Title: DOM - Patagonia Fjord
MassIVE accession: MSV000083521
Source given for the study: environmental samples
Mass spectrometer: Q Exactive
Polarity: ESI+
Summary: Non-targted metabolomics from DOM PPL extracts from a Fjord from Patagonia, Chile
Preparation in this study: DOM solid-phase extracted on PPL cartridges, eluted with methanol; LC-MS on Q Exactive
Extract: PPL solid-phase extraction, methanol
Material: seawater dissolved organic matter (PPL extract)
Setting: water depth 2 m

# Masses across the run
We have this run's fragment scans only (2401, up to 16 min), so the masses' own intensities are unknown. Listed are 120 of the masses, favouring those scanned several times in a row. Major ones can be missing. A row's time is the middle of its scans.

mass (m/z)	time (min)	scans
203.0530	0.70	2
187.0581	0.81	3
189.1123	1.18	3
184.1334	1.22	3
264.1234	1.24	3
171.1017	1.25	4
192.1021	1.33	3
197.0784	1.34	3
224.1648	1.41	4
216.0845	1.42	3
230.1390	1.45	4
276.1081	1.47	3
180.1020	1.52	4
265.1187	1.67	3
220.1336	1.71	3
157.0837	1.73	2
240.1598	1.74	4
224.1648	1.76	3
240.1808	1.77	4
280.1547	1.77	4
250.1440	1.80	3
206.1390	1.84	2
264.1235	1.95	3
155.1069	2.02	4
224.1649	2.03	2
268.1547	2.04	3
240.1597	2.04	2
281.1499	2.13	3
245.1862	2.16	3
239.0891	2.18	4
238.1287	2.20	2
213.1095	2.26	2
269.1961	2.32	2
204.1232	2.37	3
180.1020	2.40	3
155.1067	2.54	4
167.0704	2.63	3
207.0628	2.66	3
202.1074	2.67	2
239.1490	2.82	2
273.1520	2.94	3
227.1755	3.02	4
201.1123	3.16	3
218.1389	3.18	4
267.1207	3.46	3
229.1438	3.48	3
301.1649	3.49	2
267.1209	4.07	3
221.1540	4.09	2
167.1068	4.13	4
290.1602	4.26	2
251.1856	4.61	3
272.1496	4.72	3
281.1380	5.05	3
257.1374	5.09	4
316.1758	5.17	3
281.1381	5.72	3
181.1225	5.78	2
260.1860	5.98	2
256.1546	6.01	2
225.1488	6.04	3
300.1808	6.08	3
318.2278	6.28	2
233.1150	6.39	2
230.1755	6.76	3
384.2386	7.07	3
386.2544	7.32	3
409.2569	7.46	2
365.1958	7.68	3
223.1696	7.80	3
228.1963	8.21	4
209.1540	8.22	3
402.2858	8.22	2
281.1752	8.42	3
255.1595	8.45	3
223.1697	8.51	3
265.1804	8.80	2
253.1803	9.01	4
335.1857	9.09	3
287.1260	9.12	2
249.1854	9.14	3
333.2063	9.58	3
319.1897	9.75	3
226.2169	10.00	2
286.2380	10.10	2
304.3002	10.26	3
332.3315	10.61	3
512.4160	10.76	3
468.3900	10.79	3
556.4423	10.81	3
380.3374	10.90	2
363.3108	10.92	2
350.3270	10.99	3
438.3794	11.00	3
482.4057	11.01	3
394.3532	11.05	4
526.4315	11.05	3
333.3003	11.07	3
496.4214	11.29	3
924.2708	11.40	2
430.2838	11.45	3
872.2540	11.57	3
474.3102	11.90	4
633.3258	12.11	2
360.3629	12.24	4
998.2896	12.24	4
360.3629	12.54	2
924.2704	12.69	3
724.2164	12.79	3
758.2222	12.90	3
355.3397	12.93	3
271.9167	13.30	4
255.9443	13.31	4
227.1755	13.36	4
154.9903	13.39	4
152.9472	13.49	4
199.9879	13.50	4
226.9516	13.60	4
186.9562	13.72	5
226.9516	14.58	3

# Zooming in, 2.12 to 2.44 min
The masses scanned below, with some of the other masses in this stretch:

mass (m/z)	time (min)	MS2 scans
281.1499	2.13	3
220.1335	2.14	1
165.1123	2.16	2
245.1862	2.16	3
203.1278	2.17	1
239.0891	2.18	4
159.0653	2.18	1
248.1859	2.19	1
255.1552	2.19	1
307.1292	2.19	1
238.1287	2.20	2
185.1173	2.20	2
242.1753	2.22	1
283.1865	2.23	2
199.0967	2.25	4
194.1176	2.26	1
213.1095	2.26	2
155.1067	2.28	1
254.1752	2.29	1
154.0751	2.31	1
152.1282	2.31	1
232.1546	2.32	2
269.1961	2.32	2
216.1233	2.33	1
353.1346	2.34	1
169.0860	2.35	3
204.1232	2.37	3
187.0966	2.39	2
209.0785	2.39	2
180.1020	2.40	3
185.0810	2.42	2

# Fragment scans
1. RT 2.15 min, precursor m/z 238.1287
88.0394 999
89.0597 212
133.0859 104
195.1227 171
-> Assigned ions: 195.1227 C8H19O5+, 89.0597 C4H9O2+, 88.0394 C3H6NO2+. Ion formula C9H20NO6+; adduct and structure open. Confidence 1.00.

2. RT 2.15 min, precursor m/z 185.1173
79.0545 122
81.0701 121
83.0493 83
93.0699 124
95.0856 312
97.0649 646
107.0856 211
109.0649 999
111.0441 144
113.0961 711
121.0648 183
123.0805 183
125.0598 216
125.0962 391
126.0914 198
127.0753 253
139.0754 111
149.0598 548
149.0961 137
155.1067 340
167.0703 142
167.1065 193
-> Assigned product ions: 113.0961 C7H13O+, 109.0649 C7H9O+. Ion formula C10H17O3+; adduct and structure open. Confidence 1.00.

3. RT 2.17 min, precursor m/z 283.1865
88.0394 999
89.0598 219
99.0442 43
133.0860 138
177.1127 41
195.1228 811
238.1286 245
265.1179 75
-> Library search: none. Candidate ion formulas, none certain: C11H27N2O6+ 0.32. Losses from the precursor: C2H7N to 238.1286. Small ions: 89.0598 C4H9O2+. Possible markers: 89.0598 (polyethylene glycol unit).

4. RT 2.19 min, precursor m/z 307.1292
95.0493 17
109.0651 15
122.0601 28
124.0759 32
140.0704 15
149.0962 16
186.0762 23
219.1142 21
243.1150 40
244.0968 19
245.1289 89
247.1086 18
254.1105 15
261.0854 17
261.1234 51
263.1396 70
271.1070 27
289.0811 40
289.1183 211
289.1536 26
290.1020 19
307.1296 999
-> Ion formula C15H19N2O5+; adduct and structure open. This scan alone may not settle the call. Confidence 0.98.

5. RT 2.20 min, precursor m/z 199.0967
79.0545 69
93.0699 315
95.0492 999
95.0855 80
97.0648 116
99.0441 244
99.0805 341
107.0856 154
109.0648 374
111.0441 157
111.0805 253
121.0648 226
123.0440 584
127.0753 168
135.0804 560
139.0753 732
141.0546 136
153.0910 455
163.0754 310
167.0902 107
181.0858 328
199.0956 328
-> Assigned product ions: 153.0910 C9H13O2+, 139.0753 C8H11O2+, 123.0440 C7H7O2+, 95.0492 C6H7O+. C10H15O4+; most likely C10H14O4 as [M+H]+. No structure assigned. Confidence 0.86.

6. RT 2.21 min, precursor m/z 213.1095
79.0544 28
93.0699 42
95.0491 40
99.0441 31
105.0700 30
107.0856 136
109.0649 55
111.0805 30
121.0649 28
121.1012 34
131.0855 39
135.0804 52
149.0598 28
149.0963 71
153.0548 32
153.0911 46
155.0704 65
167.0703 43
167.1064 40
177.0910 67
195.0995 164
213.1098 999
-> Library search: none. Formula: undetermined. Losses from the precursor: H2O to 195.0995. Small ions: 167.0703 C9H11O3+, 155.0704 C8H11O3+, 153.0548 C8H9O3+.

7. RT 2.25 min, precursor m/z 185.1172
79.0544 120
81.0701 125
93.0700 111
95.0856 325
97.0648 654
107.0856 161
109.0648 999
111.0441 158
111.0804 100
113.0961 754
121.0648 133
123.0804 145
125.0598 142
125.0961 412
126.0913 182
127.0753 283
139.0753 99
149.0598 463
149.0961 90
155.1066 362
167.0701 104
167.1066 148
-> Fragments: 113.0961 C7H13O+, 109.0648 C7H9O+. C10H17O3+; most likely C10H16O3 as [M+H]+. No structure assigned. Confidence 0.78.

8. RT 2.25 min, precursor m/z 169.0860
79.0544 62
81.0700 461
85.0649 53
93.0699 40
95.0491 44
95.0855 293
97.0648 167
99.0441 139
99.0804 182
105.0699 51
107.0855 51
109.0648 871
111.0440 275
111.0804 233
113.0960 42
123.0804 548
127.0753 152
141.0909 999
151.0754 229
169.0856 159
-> Assigned ions: 141.0909 C8H13O2+, 111.0804 C7H11O+, 111.0440 C6H7O2+, 109.0648 C7H9O+, 95.0855 C7H11+, 81.0700 C6H9+. Ion formula C9H13O3+; adduct and structure open. Confidence 1.00.

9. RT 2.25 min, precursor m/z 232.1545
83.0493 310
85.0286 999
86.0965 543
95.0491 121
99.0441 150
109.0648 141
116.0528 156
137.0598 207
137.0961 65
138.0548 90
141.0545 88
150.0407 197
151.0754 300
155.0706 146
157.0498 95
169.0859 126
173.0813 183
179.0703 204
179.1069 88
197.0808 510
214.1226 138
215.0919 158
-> Assigned product ions: 151.0754 C9H11O2+, 86.0965 C5H12N+, 85.0286 C4H5O2+, 83.0493 C5H7O+. Ion formula probably C11H22NO4+. Confidence 0.87.

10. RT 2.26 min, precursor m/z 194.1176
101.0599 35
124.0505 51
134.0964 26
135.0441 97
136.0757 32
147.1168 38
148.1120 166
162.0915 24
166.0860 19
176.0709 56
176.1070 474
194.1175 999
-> Peaks explained: 176.1070 C11H14NO+, 148.1120 C10H14N+. Ion formula C11H16NO2+; adduct and structure open. Confidence 1.00.

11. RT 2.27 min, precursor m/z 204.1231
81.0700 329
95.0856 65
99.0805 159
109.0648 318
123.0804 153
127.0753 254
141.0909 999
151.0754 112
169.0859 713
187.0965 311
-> Fragments: 169.0859 C9H13O3+, 141.0909 C8H13O2+, 81.0700 C6H9+. C9H18NO4+; most likely C9H14O4 as [M+NH4]+. No structure assigned. Confidence 0.94.
Ranked candidates for C9H14O4 [M+NH4]+: 6% 3-(2,2-dimethyl-5-oxooxolan-3-yl)propanoic acid, CC1(C)OC(=O)CC1CCC(=O)O; 4% 3-hydroxy-5,5-dimethyl-3-(2-oxopropyl)oxolan-2-one, CC(=O)CC1(O)CC(C)(C)OC1=O; 90% other

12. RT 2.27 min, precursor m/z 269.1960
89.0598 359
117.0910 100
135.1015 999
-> Fragment formulas: 135.1015 C6H15O3+, 117.0910 C6H13O2+, 89.0598 C4H9O2+. Ion formula C12H29O6+; adduct and structure open. Confidence 0.98. Class: Organooxygen compounds.

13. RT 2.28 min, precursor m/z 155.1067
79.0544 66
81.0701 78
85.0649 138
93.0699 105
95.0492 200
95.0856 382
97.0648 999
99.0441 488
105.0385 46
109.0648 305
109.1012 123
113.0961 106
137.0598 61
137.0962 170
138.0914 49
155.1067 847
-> Assigned ions: 137.0962 C9H13O+, 109.0648 C7H9O+, 99.0441 C5H7O2+, 97.0648 C6H9O+, 95.0856 C7H11+, 95.0492 C6H7O+. Ion formula C9H15O2+; adduct and structure open. Confidence 1.00.

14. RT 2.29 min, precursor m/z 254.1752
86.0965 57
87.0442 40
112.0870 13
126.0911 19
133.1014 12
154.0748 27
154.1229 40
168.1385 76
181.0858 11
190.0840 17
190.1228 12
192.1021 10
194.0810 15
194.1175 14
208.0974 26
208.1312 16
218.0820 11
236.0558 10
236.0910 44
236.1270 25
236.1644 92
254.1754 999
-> C14H24NO3+; most likely C14H23NO3 as [M+H]+. No structure assigned. This scan alone may not settle the call. Confidence 0.76.

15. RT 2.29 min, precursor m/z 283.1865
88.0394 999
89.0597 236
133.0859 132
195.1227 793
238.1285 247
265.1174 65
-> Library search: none. Candidate ion formulas, none certain: C11H27N2O6+ 0.43. Losses from the precursor: C2H7N to 238.1285. Small ions: 89.0597 C4H9O2+. Possible markers: 89.0597 (polyethylene glycol unit).

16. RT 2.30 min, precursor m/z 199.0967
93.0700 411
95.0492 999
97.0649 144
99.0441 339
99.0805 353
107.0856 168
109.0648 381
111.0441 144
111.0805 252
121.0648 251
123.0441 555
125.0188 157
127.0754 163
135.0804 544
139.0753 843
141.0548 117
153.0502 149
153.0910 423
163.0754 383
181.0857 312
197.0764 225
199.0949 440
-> Assigned ions: 139.0753 C8H11O2+, 95.0492 C6H7O+. C10H15O4+; most likely C10H14O4 as [M+H]+. No structure assigned. Confidence 0.85.

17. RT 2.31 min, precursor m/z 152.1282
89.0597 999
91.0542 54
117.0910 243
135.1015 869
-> Fragments: 135.1015 C6H15O3+, 117.0910 C6H13O2+, 89.0597 C4H9O2+. [M+NH4]+ of C6H14O3, probably 2-(2-Ethoxyethoxy)ethanol, CCOCCOCCO. Confidence 0.77. Class: Organooxygen compounds.
Ranked candidates for C6H14O3 [M+NH4]+: 77% 2-(2-Ethoxyethoxy)ethanol, CCOCCOCCO; 23% other

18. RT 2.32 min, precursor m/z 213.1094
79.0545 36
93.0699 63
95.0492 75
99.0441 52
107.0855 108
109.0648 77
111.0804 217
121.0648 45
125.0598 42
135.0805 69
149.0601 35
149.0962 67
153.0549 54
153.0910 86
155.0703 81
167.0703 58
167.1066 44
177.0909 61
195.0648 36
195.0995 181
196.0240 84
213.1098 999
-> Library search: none. Formula: undetermined. Losses from the precursor: H2O to 195.0995. Small ions: 167.0703 C9H11O3+, 155.0703 C8H11O3+, 153.0549 C8H9O3+.

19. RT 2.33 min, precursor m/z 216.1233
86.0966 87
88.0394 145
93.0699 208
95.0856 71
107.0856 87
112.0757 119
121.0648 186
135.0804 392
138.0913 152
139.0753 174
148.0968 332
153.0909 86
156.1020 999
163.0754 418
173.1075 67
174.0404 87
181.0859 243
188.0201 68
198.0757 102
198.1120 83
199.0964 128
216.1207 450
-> Fragment formulas: 163.0754 C10H11O2+, 156.1020 C8H14NO2+, 148.0968 C6H14NO3+. Ion formula C10H18NO4+; adduct and structure open. Confidence 1.00.

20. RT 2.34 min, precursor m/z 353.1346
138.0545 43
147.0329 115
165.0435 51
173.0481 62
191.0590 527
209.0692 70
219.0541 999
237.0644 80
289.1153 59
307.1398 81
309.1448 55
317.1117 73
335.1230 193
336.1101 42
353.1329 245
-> Likely metal adduct ion. Confidence 0.64.

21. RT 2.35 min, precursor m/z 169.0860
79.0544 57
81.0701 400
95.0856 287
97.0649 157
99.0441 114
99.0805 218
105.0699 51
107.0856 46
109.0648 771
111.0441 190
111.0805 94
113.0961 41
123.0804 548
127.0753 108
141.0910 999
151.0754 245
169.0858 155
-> Assigned product ions: 141.0910 C8H13O2+, 109.0648 C7H9O+. Ion formula C9H13O3+; adduct and structure open. Confidence 1.00.

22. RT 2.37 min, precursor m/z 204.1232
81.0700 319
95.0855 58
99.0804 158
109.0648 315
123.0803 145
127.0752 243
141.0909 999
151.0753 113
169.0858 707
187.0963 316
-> Fragment formulas: 187.0963 C9H15O4+, 169.0858 C9H13O3+, 141.0909 C8H13O2+, 127.0752 C7H11O2+, 109.0648 C7H9O+, 81.0700 C6H9+. C9H18NO4+; most likely C9H14O4 as [M+NH4]+. No structure assigned. Confidence 0.94.

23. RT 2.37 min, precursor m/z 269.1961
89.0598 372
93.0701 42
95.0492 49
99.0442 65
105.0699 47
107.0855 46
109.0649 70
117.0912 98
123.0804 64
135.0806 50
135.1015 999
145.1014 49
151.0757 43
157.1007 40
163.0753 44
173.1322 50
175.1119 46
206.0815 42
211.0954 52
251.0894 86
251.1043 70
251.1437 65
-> Comes out with scan 17, and together they fit one molecule, C6H14O3, as [M+NH4]+ there and [2M+H]+ here. The ion is then C12H29O6+.

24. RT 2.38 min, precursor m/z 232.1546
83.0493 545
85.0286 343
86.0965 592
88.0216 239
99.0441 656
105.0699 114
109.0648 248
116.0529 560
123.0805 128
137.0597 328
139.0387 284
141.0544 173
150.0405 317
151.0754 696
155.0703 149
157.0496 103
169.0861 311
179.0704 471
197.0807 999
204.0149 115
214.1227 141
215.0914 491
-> Assigned product ions: 151.0754 C9H11O2+, 99.0441 C5H7O2+. Ion formula probably C11H22NO4+. Confidence 0.87.

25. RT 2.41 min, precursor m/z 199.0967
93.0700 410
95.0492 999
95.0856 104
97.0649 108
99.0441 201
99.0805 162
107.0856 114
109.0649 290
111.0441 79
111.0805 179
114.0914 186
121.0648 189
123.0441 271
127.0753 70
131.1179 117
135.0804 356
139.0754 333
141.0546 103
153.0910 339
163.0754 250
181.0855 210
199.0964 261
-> Assigned product ions: 153.0910 C9H13O2+, 139.0754 C8H11O2+, 95.0492 C6H7O+, 93.0700 C7H9+. C10H15O4+; most likely C10H14O4 as [M+H]+. No structure assigned. Confidence 0.85.

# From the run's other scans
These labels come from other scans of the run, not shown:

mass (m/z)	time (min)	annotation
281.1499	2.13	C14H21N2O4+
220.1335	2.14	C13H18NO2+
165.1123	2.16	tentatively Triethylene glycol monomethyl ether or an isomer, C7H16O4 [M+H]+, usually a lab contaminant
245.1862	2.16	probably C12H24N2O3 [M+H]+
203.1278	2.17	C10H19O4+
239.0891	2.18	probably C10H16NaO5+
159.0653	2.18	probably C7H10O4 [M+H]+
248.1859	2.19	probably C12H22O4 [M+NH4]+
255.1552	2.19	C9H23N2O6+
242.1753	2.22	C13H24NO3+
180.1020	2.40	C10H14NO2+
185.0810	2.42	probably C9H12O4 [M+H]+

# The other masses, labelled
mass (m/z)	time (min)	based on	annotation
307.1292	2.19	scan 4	probably C15H19N2O5+
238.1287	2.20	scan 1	C9H20NO6+
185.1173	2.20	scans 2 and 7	probably C10H16O3 [M+H]+
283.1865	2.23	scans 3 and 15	no label
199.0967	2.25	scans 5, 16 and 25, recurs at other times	probably C10H14O4 [M+H]+ (perhaps background, or a peak's tail)
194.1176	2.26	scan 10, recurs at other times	C11H16NO2+ (perhaps background, or a peak's tail)
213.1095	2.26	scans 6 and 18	no label
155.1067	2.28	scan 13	C9H15O2+
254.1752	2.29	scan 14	probably C14H23NO3 [M+H]+
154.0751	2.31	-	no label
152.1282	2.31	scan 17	likely 2-(2-Ethoxyethoxy)ethanol, C6H14O3 [M+NH4]+, usually a lab contaminant
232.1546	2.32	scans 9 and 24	tentatively C11H22NO4+
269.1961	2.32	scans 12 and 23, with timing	probably [2M+H]+ of the molecule that gives 152.1282 (likely 2-(2-Ethoxyethoxy)ethanol), usually a lab contaminant
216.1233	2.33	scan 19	C10H18NO4+
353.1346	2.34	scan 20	probably a metal adduct ion
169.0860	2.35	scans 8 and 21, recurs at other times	C9H13O3+ (perhaps background, or a peak's tail)
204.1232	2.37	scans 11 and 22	probably C9H14O4 [M+NH4]+
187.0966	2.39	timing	probably [M+H]+ of the molecule that gives 204.1232 (C9H14O4)
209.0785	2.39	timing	probably [M+Na]+ of the molecule that gives 204.1232 (C9H14O4)

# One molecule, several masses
- At 2.31 min, 2 masses probably come from one molecule, likely 2-(2-Ethoxyethoxy)ethanol (C6H14O3), usually a lab contaminant: 152.1282 [M+NH4]+ and 269.1961 [2M+H]+.
- At 2.37 min, 3 masses probably come from one molecule, C9H14O4: 204.1232 [M+NH4]+, 187.0966 [M+H]+ and 209.0785 [M+Na]+.